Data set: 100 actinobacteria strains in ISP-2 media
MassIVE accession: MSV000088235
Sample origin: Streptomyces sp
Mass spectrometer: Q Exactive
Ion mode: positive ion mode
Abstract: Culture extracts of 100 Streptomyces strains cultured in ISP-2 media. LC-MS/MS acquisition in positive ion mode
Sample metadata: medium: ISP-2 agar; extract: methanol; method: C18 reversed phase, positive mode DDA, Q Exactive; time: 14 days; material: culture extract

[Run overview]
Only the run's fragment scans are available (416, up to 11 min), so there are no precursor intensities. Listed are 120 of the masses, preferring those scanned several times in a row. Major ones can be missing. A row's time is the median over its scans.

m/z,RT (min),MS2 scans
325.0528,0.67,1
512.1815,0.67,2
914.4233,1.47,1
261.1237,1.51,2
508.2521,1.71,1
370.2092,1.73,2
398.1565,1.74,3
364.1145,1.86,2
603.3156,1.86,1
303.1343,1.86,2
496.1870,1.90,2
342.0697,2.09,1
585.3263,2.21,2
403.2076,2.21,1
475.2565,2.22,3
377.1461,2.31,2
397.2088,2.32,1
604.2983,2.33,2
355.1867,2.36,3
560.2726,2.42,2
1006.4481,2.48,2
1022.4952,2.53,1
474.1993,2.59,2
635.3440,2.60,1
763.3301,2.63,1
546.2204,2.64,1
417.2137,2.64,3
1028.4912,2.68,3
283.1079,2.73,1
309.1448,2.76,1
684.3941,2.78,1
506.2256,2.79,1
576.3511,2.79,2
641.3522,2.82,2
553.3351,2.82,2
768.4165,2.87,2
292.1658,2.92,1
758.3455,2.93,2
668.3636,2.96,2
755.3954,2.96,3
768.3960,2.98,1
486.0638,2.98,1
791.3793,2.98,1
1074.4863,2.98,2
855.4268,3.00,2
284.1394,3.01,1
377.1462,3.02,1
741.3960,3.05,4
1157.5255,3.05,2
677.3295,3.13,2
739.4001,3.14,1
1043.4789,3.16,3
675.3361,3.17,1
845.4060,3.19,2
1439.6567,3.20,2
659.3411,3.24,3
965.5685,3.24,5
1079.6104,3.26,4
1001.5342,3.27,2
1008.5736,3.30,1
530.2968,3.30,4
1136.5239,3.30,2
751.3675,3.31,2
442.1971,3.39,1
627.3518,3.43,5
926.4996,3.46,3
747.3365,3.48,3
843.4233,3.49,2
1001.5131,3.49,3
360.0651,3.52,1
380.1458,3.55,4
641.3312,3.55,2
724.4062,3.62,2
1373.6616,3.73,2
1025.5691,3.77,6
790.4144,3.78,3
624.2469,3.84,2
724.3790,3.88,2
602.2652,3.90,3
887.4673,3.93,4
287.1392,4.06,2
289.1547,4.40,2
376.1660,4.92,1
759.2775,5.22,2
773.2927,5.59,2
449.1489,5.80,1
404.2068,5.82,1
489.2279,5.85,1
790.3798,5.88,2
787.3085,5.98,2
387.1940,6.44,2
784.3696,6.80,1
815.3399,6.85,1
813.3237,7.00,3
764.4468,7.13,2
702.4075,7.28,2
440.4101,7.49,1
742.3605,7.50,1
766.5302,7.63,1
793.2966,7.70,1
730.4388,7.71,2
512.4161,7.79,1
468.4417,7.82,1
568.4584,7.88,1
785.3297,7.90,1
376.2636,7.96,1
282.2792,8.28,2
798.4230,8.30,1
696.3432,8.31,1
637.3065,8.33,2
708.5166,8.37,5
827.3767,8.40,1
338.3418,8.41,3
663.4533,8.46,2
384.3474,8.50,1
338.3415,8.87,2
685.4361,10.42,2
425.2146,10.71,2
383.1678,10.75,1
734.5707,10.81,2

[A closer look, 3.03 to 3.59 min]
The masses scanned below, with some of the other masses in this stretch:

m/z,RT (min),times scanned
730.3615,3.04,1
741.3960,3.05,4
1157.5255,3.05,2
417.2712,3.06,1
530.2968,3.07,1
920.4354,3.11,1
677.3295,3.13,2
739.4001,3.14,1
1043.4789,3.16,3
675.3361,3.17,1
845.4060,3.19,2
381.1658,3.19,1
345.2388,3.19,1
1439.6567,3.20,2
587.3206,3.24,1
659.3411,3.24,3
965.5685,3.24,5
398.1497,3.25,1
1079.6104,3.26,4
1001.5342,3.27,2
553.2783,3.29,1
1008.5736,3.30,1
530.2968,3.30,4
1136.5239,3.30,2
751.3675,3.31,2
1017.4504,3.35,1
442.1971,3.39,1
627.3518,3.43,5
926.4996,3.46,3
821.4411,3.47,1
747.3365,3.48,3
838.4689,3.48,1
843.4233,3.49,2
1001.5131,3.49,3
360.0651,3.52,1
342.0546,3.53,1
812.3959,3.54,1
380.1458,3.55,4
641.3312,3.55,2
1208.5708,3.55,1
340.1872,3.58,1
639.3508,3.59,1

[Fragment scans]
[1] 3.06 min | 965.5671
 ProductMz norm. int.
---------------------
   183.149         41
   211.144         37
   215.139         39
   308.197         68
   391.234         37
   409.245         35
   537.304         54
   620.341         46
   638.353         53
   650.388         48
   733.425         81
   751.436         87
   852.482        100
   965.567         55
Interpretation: C45H77N10O13+; most likely C45H76N10O13 as [M+H]+. No structure assigned. (p = 0.85). Class: Polypeptides.
Annotated peaks:
965.567 C45H77N10O13+ (precursor)
308.197 C16H26N3O3+
215.139 C10H19N2O3+
211.144 C11H19N2O2+
183.149 C10H19N2O+
Structure candidates for C45H76N10O13 [M+H]+, most likely first:
0.51 CCC(C)C(N)C(=O)N1CCCC1C(=O)N1CCCC1C(=O)NC(CC(C)C)C(=O)NC(C(=O)NC(CCC(N)=O)C(=O)NC(C(=O)N1CCCC1C(=O)NC(C(=O)O)C(C)C)C(C)O)C(C)O
0.49 other

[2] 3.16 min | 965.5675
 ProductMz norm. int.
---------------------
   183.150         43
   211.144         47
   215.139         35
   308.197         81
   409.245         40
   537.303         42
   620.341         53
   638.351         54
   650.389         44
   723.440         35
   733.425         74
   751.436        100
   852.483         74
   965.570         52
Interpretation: Tentatively CCC(C)C(N)C(=O)N1CCCC1C(=O)N1CCCC1C(=O)NC(CC(C)C)C(=O)NC(C(=O)NC(CCC(N)=O)C(=O)NC(C(=O)N1CCCC1C(=O)NC(C(=O)O)C(C)C)C(C)O)C(C)O or a related isomer (C45H76N10O13, [M+H]+). (p = 0.50).
Annotated peaks:
965.570 C45H77N10O13+ (precursor)
308.197 C16H26N3O3+
215.139 C10H19N2O3+
211.144 C11H19N2O2+
183.150 C10H19N2O+

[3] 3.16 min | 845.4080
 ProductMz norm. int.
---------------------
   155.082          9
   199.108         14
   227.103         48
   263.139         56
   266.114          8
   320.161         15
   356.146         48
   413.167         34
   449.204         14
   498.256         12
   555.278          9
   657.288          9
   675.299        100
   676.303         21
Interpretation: C39H57N8O13+; most likely C39H56N8O13 as [M+H]+. No structure assigned. (p = 0.78).
Annotated peaks:
263.139 C14H19N2O3+
199.108 C9H15N2O3+
155.082 C7H11N2O2+

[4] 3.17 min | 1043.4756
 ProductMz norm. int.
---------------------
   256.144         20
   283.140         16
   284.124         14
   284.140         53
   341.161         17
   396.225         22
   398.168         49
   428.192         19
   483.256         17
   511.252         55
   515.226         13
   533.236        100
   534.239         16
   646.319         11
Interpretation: No confident match or formula.

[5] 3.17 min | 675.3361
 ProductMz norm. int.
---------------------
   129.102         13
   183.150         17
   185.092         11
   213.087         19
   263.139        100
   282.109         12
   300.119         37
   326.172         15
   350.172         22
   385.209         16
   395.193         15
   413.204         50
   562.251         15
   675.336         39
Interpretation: C32H47N6O10+; most likely C32H46N6O10 as [M+H]+. No structure assigned. (p = 0.94). Class: Peptidomimetics.
Annotated peaks:
675.336 C32H47N6O10+ (precursor)
562.251 C26H36N5O9+
413.204 C18H29N4O7+
350.172 C17H24N3O5+
326.172 C15H24N3O5+
300.119 C12H18N3O6+
282.109 C12H16N3O5+
263.139 C14H19N2O3+
185.092 C8H13N2O3+
183.150 C10H19N2O+
129.102 C6H13N2O+

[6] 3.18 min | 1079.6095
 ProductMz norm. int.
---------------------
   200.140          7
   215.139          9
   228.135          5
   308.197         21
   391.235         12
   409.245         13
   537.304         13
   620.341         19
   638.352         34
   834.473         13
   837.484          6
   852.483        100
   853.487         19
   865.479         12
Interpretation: Tentatively CCC(C)C(NC(=O)C(N)CC(N)=O)C(=O)N1CCCC1C(=O)N1CCCC1C(=O)NC(CC(C)C)C(=O)NC(C(=O)NC(CCC(N)=O)C(=O)NC(C(=O)N1CCCC1C(=O)NC(C(=O)O)C(C)C)C(C)O)C(C)O or a related isomer (C49H82N12O15, [M+H]+). (p = 0.51).
Annotated peaks:
308.197 C16H26N3O3+
228.135 C10H18N3O3+
215.139 C10H19N2O3+
200.140 C9H18N3O2+
Structure candidates for C49H82N12O15 [M+H]+, most likely first:
0.23 CCC(C)C(NC(=O)C(N)CC(N)=O)C(=O)N1CCCC1C(=O)N1CCCC1C(=O)NC(CC(C)C)C(=O)NC(C(=O)NC(CCC(N)=O)C(=O)NC(C(=O)N1CCCC1C(=O)NC(C(=O)O)C(C)C)C(C)O)C(C)O
0.77 other

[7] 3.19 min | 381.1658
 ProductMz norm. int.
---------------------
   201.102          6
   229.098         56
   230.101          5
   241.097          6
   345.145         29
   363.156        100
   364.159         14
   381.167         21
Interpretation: C18H25N2O7+; most likely C18H24N2O7 as [M+H]+. No structure assigned. (p = 0.99).
Annotated peaks:
381.167 C18H25N2O7+ (precursor)
363.156 C18H23N2O6+
345.145 C18H21N2O5+
229.098 C13H13N2O2+
201.102 C12H13N2O+

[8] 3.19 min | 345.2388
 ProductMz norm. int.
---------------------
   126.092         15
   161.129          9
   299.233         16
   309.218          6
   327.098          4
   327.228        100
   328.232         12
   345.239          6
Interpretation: Tentative composition C17H33N2O5+. (p = 0.89).
Annotated peaks:
345.239 C17H33N2O5+ (precursor)
327.228 C17H31N2O4+
309.218 C17H29N2O3+
299.233 C16H31N2O3+
161.129 C7H17N2O2+
126.092 C7H12NO+

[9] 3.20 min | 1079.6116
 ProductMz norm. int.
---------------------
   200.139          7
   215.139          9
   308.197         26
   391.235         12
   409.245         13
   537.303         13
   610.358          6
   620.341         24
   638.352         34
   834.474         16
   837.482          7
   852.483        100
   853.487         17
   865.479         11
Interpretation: Tentatively CCC(C)C(NC(=O)C(N)CC(N)=O)C(=O)N1CCCC1C(=O)N1CCCC1C(=O)NC(CC(C)C)C(=O)NC(C(=O)NC(CCC(N)=O)C(=O)NC(C(=O)N1CCCC1C(=O)NC(C(=O)O)C(C)C)C(C)O)C(C)O or a related isomer (C49H82N12O15, [M+H]+). (p = 0.51). Class: Polypeptides.
Annotated peaks:
308.197 C16H26N3O3+
215.139 C10H19N2O3+
200.139 C9H18N3O2+
Structure candidates for C49H82N12O15 [M+H]+, most likely first:
0.23 CCC(C)C(NC(=O)C(N)CC(N)=O)C(=O)N1CCCC1C(=O)N1CCCC1C(=O)NC(CC(C)C)C(=O)NC(C(=O)NC(CCC(N)=O)C(=O)NC(C(=O)N1CCCC1C(=O)NC(C(=O)O)C(C)C)C(C)O)C(C)O
0.77 other

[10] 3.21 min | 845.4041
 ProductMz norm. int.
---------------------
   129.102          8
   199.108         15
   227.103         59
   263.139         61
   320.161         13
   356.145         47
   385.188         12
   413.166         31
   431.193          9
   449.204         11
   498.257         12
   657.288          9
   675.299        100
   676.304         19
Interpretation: C39H57N8O13+; most likely C39H56N8O13 as [M+H]+. No structure assigned. (p = 0.78).
Annotated peaks:
263.139 C14H19N2O3+
199.108 C9H15N2O3+
129.102 C6H13N2O+

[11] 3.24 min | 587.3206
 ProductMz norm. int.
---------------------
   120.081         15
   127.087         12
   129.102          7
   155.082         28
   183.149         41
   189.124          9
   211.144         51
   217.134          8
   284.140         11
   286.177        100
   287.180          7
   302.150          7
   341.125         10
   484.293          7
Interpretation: C29H43N6O7+; most likely C29H42N6O7 as [M+H]+. No structure assigned. (p = 0.97). Class: Polypeptides.
Annotated peaks:
484.293 C26H38N5O4+
341.125 C17H17N4O4+
302.150 C16H20N3O3+
286.177 C13H24N3O4+
284.140 C16H18N3O2+
217.134 C13H17N2O+
211.144 C11H19N2O2+
189.124 C8H17N2O3+
183.149 C10H19N2O+
155.082 C7H11N2O2+
129.102 C6H13N2O+
127.087 C6H11N2O+
120.081 C8H10N+
Structure candidates for C29H42N6O7 [M+H]+, most likely first:
0.13 CC(C)CC(NC(=O)C1CCCN1C(=O)C(Cc1ccccc1)NC(=O)C1CCCN1C(=O)CN)C(=O)NCC(=O)O (in silico)
0.06 CCC(C)C(NC(=O)C1CCCN1C(=O)C(Cc1ccccc1)NC(=O)C1CCCN1C(=O)CN)C(=O)NCC(=O)O (in silico)
0.81 other

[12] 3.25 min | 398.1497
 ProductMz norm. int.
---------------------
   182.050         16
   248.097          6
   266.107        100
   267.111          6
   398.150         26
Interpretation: Likely 2-Methylthioribosyl-trans-zeatin, CSc1nc(NCC=C(C)CO)c2ncn(C3OC(CO)C(O)C3O)c2n1 (C16H23N5O5S, [M+H]+). (p = 0.71).
Annotated peaks:
398.150 C16H24N5O5S+ (precursor)
266.107 C11H16N5OS+
248.097 C11H14N5S+
182.050 C6H8N5S+
Structure candidates for C16H23N5O5S [M+H]+, most likely first:
0.71 2-Methylthioribosyl-trans-zeatin, CSc1nc(NCC=C(C)CO)c2ncn(C3OC(CO)C(O)C3O)c2n1
0.29 other

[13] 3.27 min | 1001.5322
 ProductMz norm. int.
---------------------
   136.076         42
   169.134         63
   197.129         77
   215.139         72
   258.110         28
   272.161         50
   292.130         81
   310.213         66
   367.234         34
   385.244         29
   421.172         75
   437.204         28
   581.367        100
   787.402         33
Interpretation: Tentatively CC(C)CC(NC(=O)C(NC(=O)C1CCCN1C(=O)C(CCC(=O)O)NC(=O)C(CCC(N)=O)NC(=O)C(N)Cc1ccc(O)cc1)C(C)C)C(=O)NCC(=O)N1CCCC1C(=O)NC(C(=O)O)C(C)C or a related isomer (C47H72N10O14, [M+H]+). (p = 0.50).
Annotated peaks:
310.213 C16H28N3O3+
215.139 C10H19N2O3+
197.129 C10H17N2O2+
169.134 C9H17N2O+
136.076 C8H10NO+
Structure candidates for C47H72N10O14 [M+H]+, most likely first:
0.37 CC(C)CC(NC(=O)C(NC(=O)C1CCCN1C(=O)C(CCC(=O)O)NC(=O)C(CCC(N)=O)NC(=O)C(N)Cc1ccc(O)cc1)C(C)C)C(=O)NCC(=O)N1CCCC1C(=O)NC(C(=O)O)C(C)C
0.63 other

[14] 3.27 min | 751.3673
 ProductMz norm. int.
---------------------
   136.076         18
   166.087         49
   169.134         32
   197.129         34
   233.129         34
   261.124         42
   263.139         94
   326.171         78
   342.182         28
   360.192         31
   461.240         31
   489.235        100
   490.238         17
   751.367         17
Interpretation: Likely CC(C)C(NC(=O)C1CCCN1C(=O)C(N)Cc1ccc(O)cc1)C(=O)NC(CCC(=O)O)C(=O)N1CCCC1C(=O)NC(Cc1ccccc1)C(=O)O or a close isomer (C38H50N6O10, [M+H]+). (p = 0.79). Class: Carboxylic acids and derivatives.
Annotated peaks:
751.367 C38H51N6O10+ (precursor)
489.235 C24H33N4O7+
360.192 C19H26N3O4+
342.182 C19H24N3O3+
326.171 C15H24N3O5+
263.139 C14H19N2O3+
261.124 C14H17N2O3+
233.129 C13H17N2O2+
197.129 C10H17N2O2+
169.134 C9H17N2O+
166.087 C9H12NO2+
136.076 C8H10NO+

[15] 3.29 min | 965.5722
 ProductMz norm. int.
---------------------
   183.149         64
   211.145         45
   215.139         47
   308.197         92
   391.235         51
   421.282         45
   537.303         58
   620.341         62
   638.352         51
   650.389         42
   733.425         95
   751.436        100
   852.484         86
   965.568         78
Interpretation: C45H77N10O13+; most likely C45H76N10O13 as [M+H]+. No structure assigned. (p = 0.85). Class: Polypeptides.
Annotated peaks:
965.568 C45H77N10O13+ (precursor)
308.197 C16H26N3O3+
215.139 C10H19N2O3+
211.145 C11H19N2O2+
183.149 C10H19N2O+
Structure candidates for C45H76N10O13 [M+H]+, most likely first:
0.51 CCC(C)C(N)C(=O)N1CCCC1C(=O)N1CCCC1C(=O)NC(CC(C)C)C(=O)NC(C(=O)NC(CCC(N)=O)C(=O)NC(C(=O)N1CCCC1C(=O)NC(C(=O)O)C(C)C)C(C)O)C(C)O
0.49 other

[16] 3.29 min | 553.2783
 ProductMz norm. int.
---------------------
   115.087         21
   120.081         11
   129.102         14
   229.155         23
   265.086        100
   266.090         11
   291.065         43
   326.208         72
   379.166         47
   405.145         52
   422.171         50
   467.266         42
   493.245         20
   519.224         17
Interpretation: Fragments with one fitting formula: 129.102 C6H13N2O+, 120.081 C8H10N+, 115.087 C5H11N2O+.

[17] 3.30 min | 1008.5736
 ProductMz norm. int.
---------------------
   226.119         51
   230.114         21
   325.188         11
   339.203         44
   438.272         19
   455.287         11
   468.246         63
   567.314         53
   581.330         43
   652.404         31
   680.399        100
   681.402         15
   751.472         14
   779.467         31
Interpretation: Tentatively CCC(C)C(NC(=O)C(CCC(=O)O)NC(=O)C(CC(C)C)NC(=O)C(CCC(N)=O)NC(=O)C1CCCN1C(=O)C(N)C(C)C)C(=O)NC(C(=O)N1CCCC1C(=O)NC(CC(N)=O)C(=O)O)C(C)C or a related isomer (C46H77N11O14, [M+H]+). (p = 0.51).
Annotated peaks:
226.119 C10H16N3O3+
Structure candidates for C46H77N11O14 [M+H]+, most likely first:
0.26 CCC(C)C(NC(=O)C(CCC(=O)O)NC(=O)C(CC(C)C)NC(=O)C(CCC(N)=O)NC(=O)C1CCCN1C(=O)C(N)C(C)C)C(=O)NC(C(=O)N1CCCC1C(=O)NC(CC(N)=O)C(=O)O)C(C)C
0.74 other

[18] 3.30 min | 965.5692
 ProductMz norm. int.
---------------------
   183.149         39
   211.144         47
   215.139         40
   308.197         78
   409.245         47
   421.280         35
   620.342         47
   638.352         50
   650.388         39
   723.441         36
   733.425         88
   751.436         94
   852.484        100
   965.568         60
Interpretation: C45H77N10O13+; most likely C45H76N10O13 as [M+H]+. No structure assigned. (p = 0.84). Class: Polypeptides.
Annotated peaks:
965.568 C45H77N10O13+ (precursor)
308.197 C16H26N3O3+
215.139 C10H19N2O3+
211.144 C11H19N2O2+
183.149 C10H19N2O+
Structure candidates for C45H76N10O13 [M+H]+, most likely first:
0.51 CCC(C)C(N)C(=O)N1CCCC1C(=O)N1CCCC1C(=O)NC(CC(C)C)C(=O)NC(C(=O)NC(CCC(N)=O)C(=O)NC(C(=O)N1CCCC1C(=O)NC(C(=O)O)C(C)C)C(C)O)C(C)O
0.49 other

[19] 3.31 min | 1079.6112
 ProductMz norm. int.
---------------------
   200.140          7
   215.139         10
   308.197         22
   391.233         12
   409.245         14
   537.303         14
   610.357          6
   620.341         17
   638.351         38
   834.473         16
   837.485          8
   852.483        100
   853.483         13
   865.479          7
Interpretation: Tentatively CCC(C)C(NC(=O)C(N)CC(N)=O)C(=O)N1CCCC1C(=O)N1CCCC1C(=O)NC(CC(C)C)C(=O)NC(C(=O)NC(CCC(N)=O)C(=O)NC(C(=O)N1CCCC1C(=O)NC(C(=O)O)C(C)C)C(C)O)C(C)O or a related isomer (C49H82N12O15, [M+H]+). (p = 0.51).
Annotated peaks:
308.197 C16H26N3O3+
215.139 C10H19N2O3+
200.140 C9H18N3O2+
Structure candidates for C49H82N12O15 [M+H]+, most likely first:
0.23 CCC(C)C(NC(=O)C(N)CC(N)=O)C(=O)N1CCCC1C(=O)N1CCCC1C(=O)NC(CC(C)C)C(=O)NC(C(=O)NC(CCC(N)=O)C(=O)NC(C(=O)N1CCCC1C(=O)NC(C(=O)O)C(C)C)C(C)O)C(C)O
0.77 other

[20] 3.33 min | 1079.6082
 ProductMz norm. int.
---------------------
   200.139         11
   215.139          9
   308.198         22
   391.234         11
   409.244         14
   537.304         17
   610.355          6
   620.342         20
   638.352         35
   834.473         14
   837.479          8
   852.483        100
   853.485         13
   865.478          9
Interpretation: Tentatively CCC(C)C(NC(=O)C(N)CC(N)=O)C(=O)N1CCCC1C(=O)N1CCCC1C(=O)NC(CC(C)C)C(=O)NC(C(=O)NC(CCC(N)=O)C(=O)NC(C(=O)N1CCCC1C(=O)NC(C(=O)O)C(C)C)C(C)O)C(C)O or a related isomer (C49H82N12O15, [M+H]+). (p = 0.51). Class: Polypeptides.
Annotated peaks:
308.198 C16H26N3O3+
215.139 C10H19N2O3+
200.139 C9H18N3O2+
Structure candidates for C49H82N12O15 [M+H]+, most likely first:
0.23 CCC(C)C(NC(=O)C(N)CC(N)=O)C(=O)N1CCCC1C(=O)N1CCCC1C(=O)NC(CC(C)C)C(=O)NC(C(=O)NC(CCC(N)=O)C(=O)NC(C(=O)N1CCCC1C(=O)NC(C(=O)O)C(C)C)C(C)O)C(C)O
0.77 other

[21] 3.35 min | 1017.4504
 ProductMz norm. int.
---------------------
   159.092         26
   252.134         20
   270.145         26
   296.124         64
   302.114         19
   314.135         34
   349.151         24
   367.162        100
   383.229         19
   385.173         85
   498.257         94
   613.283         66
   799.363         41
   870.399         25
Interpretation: Fragments with one fitting formula: 159.092 C10H11N2+.

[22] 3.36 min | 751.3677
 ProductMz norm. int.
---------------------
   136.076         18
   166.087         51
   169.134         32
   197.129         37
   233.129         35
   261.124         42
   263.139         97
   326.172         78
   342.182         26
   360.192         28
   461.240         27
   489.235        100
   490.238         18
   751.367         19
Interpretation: Likely CC(C)C(NC(=O)C1CCCN1C(=O)C(N)Cc1ccc(O)cc1)C(=O)NC(CCC(=O)O)C(=O)N1CCCC1C(=O)NC(Cc1ccccc1)C(=O)O or a close isomer (C38H50N6O10, [M+H]+). (p = 0.79). Class: Carboxylic acids and derivatives.
Annotated peaks:
751.367 C38H51N6O10+ (precursor)
489.235 C24H33N4O7+
360.192 C19H26N3O4+
342.182 C19H24N3O3+
326.172 C15H24N3O5+
263.139 C14H19N2O3+
261.124 C14H17N2O3+
233.129 C13H17N2O2+
197.129 C10H17N2O2+
169.134 C9H17N2O+
166.087 C9H12NO2+
136.076 C8H10NO+

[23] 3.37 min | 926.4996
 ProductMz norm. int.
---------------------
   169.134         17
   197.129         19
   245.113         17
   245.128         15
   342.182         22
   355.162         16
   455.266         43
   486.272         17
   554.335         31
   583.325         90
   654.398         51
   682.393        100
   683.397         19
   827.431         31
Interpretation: Tentatively CCC(C)C(NC(=O)C(Cc1ccccc1)NC(=O)C1CCCN1C(=O)C1CCCN1C(=O)C(N)C(C)C)C(=O)NC(CCC(N)=O)C(=O)N1CCCC1C(=O)NC(CCC(=O)O)C(=O)O or a related isomer (C45H67N9O12, [M+H]+). (p = 0.51).
Annotated peaks:
827.431 C40H59N8O11+
342.182 C19H24N3O3+
245.128 C14H17N2O2+
197.129 C10H17N2O2+
169.134 C9H17N2O+

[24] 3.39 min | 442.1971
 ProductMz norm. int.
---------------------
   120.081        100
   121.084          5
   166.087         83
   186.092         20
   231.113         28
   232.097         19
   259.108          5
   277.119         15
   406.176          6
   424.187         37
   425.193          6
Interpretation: C23H28N3O6+; most likely C23H27N3O6 as [M+H]+. No structure assigned. (p = 1.00). Class: Carboxylic acids and derivatives.
Annotated peaks:
424.187 C23H26N3O5+
406.176 C23H24N3O4+
277.119 C14H17N2O4+
259.108 C14H15N2O3+
232.097 C13H14NO3+
231.113 C13H15N2O2+
186.092 C12H12NO+
166.087 C9H12NO2+
120.081 C8H10N+
Structure candidates for C23H27N3O6 [M+H]+, most likely first:
0.09 NC(CCC(=O)NC(Cc1ccccc1)C(=O)NC(Cc1ccccc1)C(=O)O)C(=O)O (in silico)
0.08 NC(CCC(=O)NC(Cc1ccccc1)C(=O)O)C(=O)NC(Cc1ccccc1)C(=O)O (in silico)
0.04 Glu-Phe-Phe, NC(CCC(=O)O)C(=O)NC(Cc1ccccc1)C(=O)NC(Cc1ccccc1)C(=O)O
0.79 other

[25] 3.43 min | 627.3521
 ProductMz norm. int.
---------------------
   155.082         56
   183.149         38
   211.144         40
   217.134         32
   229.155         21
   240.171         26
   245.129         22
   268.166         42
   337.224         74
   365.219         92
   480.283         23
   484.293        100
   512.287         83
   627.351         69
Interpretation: C32H47N6O7+; most likely C32H46N6O7 as [M+H]+. No structure assigned. (p = 0.85).
Annotated peaks:
627.351 C32H47N6O7+ (precursor)
512.287 C27H38N5O5+
484.293 C26H38N5O4+
480.283 C23H38N5O6+
365.219 C18H29N4O4+
268.166 C13H22N3O3+
245.129 C14H17N2O2+
240.171 C12H22N3O2+
229.155 C11H21N2O3+
217.134 C13H17N2O+
211.144 C11H19N2O2+
183.149 C10H19N2O+
155.082 C7H11N2O2+
Structure candidates for C32H46N6O7 [M+H]+, most likely first:
0.07 CCC(C)C(NC(=O)C1CCCN1C(=O)CNC(=O)C1CCCN1C(=O)C(N)Cc1ccccc1)C(=O)N1CCCC1C(=O)O (in silico)
0.05 CC(C)CC(NC(=O)C1CCCN1C(=O)CNC(=O)C1CCCN1C(=O)C(N)Cc1ccccc1)C(=O)N1CCCC1C(=O)O (in silico)
0.88 other

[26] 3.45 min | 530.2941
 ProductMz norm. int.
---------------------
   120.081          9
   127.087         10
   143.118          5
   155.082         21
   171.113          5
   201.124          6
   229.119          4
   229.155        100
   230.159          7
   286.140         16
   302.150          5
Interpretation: C27H40N5O6+; most likely C27H39N5O6 as [M+H]+. No structure assigned. (p = 0.97). Class: Polypeptides.
Annotated peaks:
302.150 C16H20N3O3+
286.140 C12H20N3O5+
229.155 C11H21N2O3+
229.119 C10H17N2O4+
201.124 C9H17N2O3+
171.113 C8H15N2O2+
155.082 C7H11N2O2+
143.118 C7H15N2O+
127.087 C6H11N2O+
120.081 C8H10N+
Structure candidates for C27H39N5O6 [M+H]+, most likely first:
0.45 CCC(C)C(NC(=O)C1CCCN1C(=O)C(Cc1ccccc1)NC(=O)C1CCCN1C(=O)CN)C(=O)O
0.14 CC(C)CC(NC(=O)C1CCCN1C(=O)C(Cc1ccccc1)NC(=O)C1CCCN1C(=O)CN)C(=O)O
0.41 other

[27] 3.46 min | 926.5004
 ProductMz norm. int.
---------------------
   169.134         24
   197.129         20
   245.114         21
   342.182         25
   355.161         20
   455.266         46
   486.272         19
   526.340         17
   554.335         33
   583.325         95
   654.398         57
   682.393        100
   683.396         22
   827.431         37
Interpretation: Tentatively CCC(C)C(NC(=O)C(Cc1ccccc1)NC(=O)C1CCCN1C(=O)C1CCCN1C(=O)C(N)C(C)C)C(=O)NC(CCC(N)=O)C(=O)N1CCCC1C(=O)NC(CCC(=O)O)C(=O)O or a related isomer (C45H67N9O12, [M+H]+). (p = 0.51).
Annotated peaks:
827.431 C40H59N8O11+
342.182 C19H24N3O3+
197.129 C10H17N2O2+
169.134 C9H17N2O+

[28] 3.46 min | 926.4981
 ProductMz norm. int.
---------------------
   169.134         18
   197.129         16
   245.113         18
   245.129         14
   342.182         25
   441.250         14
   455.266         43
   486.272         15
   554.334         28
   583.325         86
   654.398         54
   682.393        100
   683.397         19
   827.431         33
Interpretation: Tentatively CCC(C)C(NC(=O)C(Cc1ccccc1)NC(=O)C1CCCN1C(=O)C1CCCN1C(=O)C(N)C(C)C)C(=O)NC(CCC(N)=O)C(=O)N1CCCC1C(=O)NC(CCC(=O)O)C(=O)O or a related isomer (C45H67N9O12, [M+H]+). (p = 0.51).
Annotated peaks:
827.431 C40H59N8O11+
342.182 C19H24N3O3+
245.129 C14H17N2O2+
197.129 C10H17N2O2+
169.134 C9H17N2O+

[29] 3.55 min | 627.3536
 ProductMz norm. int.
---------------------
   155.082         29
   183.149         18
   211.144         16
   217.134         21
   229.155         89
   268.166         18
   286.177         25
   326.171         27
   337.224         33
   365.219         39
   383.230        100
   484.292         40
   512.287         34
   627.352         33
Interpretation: Tentatively Isoleucine, L-prolyl-phenylalanyl-prolylglycyl-prolyl-, CCC(C)C(NC(=O)C1CCCN1C(=O)CNC(=O)C1CCCN1C(=O)C(Cc1ccccc1)NC(=O)C1CCCN1)C(=O)O or a related isomer (C32H46N6O7, [M+H]+). A better scan would help confirm this. (p = 0.55).
Annotated peaks:
627.352 C32H47N6O7+ (precursor)
512.287 C27H38N5O5+
484.292 C26H38N5O4+
383.230 C18H31N4O5+
365.219 C18H29N4O4+
326.171 C15H24N3O5+
286.177 C13H24N3O4+
268.166 C13H22N3O3+
229.155 C11H21N2O3+
217.134 C13H17N2O+
211.144 C11H19N2O2+
183.149 C10H19N2O+
155.082 C7H11N2O2+

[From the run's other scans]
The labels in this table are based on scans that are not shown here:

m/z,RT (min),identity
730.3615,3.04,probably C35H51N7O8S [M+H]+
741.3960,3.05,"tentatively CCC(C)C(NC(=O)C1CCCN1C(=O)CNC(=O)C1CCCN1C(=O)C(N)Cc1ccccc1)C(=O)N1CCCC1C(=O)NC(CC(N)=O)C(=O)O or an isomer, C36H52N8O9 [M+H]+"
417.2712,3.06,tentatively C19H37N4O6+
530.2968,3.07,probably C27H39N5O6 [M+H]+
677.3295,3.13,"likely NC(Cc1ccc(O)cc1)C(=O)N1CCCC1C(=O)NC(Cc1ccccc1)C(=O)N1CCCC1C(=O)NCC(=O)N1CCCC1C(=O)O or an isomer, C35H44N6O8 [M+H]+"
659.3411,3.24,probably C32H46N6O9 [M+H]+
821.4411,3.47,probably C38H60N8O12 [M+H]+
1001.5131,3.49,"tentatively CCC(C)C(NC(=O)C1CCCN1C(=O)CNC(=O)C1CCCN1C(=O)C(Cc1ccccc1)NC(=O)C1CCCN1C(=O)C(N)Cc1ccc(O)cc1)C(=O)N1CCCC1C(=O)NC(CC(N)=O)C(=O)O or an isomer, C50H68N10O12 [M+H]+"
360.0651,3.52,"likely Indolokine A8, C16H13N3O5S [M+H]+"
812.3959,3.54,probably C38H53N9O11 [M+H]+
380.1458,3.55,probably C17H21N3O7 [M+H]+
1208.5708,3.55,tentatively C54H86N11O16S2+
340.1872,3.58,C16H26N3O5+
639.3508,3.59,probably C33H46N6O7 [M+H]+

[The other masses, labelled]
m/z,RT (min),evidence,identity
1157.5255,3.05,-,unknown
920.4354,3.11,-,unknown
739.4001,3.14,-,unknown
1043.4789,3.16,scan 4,unknown
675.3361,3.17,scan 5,probably C32H46N6O10 [M+H]+
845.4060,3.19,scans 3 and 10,probably C39H56N8O13 [M+H]+
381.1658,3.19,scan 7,probably C18H24N2O7 [M+H]+
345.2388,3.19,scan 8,tentatively C17H33N2O5+
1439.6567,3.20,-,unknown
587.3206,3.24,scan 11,probably C29H42N6O7 [M+H]+
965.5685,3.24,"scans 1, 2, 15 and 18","tentatively CCC(C)C(N)C(=O)N1CCCC1C(=O)N1CCCC1C(=O)NC(CC(C)C)C(=O)NC(C(=O)NC(CCC(N)=O)C(=O)NC(C(=O)N1CCCC1C(=O)NC(C(=O)O)C(C)C)C(C)O)C(C)O or an isomer, C45H76N10O13 [M+H]+"
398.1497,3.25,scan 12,"likely 2-Methylthioribosyl-trans-zeatin, C16H23N5O5S [M+H]+"
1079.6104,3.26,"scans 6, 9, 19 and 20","tentatively CCC(C)C(NC(=O)C(N)CC(N)=O)C(=O)N1CCCC1C(=O)N1CCCC1C(=O)NC(CC(C)C)C(=O)NC(C(=O)NC(CCC(N)=O)C(=O)NC(C(=O)N1CCCC1C(=O)NC(C(=O)O)C(C)C)C(C)O)C(C)O or an isomer, C49H82N12O15 [M+H]+"
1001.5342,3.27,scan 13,"tentatively CC(C)CC(NC(=O)C(NC(=O)C1CCCN1C(=O)C(CCC(=O)O)NC(=O)C(CCC(N)=O)NC(=O)C(N)Cc1ccc(O)cc1)C(C)C)C(=O)NCC(=O)N1CCCC1C(=O)NC(C(=O)O)C(C)C or an isomer, C47H72N10O14 [M+H]+"
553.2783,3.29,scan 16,unknown
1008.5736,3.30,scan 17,"tentatively CCC(C)C(NC(=O)C(CCC(=O)O)NC(=O)C(CC(C)C)NC(=O)C(CCC(N)=O)NC(=O)C1CCCN1C(=O)C(N)C(C)C)C(=O)NC(C(=O)N1CCCC1C(=O)NC(CC(N)=O)C(=O)O)C(C)C or an isomer, C46H77N11O14 [M+H]+"
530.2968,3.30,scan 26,probably C27H39N5O6 [M+H]+
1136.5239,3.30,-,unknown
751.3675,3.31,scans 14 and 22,"likely CC(C)C(NC(=O)C1CCCN1C(=O)C(N)Cc1ccc(O)cc1)C(=O)NC(CCC(=O)O)C(=O)N1CCCC1C(=O)NC(Cc1ccccc1)C(=O)O or an isomer, C38H50N6O10 [M+H]+"
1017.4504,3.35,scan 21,unknown
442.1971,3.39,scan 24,probably C23H27N3O6 [M+H]+
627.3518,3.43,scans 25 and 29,"tentatively Isoleucine, L-prolyl-phenylalanyl-prolylglycyl-prolyl- or an isomer, C32H46N6O7 [M+H]+"
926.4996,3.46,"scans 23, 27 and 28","tentatively CCC(C)C(NC(=O)C(Cc1ccccc1)NC(=O)C1CCCN1C(=O)C1CCCN1C(=O)C(N)C(C)C)C(=O)NC(CCC(N)=O)C(=O)N1CCCC1C(=O)NC(CCC(=O)O)C(=O)O or an isomer, C45H67N9O12 [M+H]+"
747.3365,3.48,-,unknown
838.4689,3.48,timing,probably [M+NH4]+ of the molecule that gives 821.4411 (C38H60N8O12)
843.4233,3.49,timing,probably [M+Na]+ of the molecule that gives 821.4411 (C38H60N8O12)
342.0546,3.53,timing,probably [M+H-H2O]+ of the molecule that gives 360.0651 (likely Indolokine A8)
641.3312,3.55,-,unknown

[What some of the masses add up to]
- At 3.47 min, 3 masses probably come from one molecule, C38H60N8O12: 821.4411 [M+H]+, 843.4233 [M+Na]+ and 838.4689 [M+NH4]+.
- At 3.52 min, 2 masses probably come from one molecule, likely Indolokine A8 (C16H13N3O5S): 360.0651 [M+H]+ and 342.0546 [M+H-H2O]+.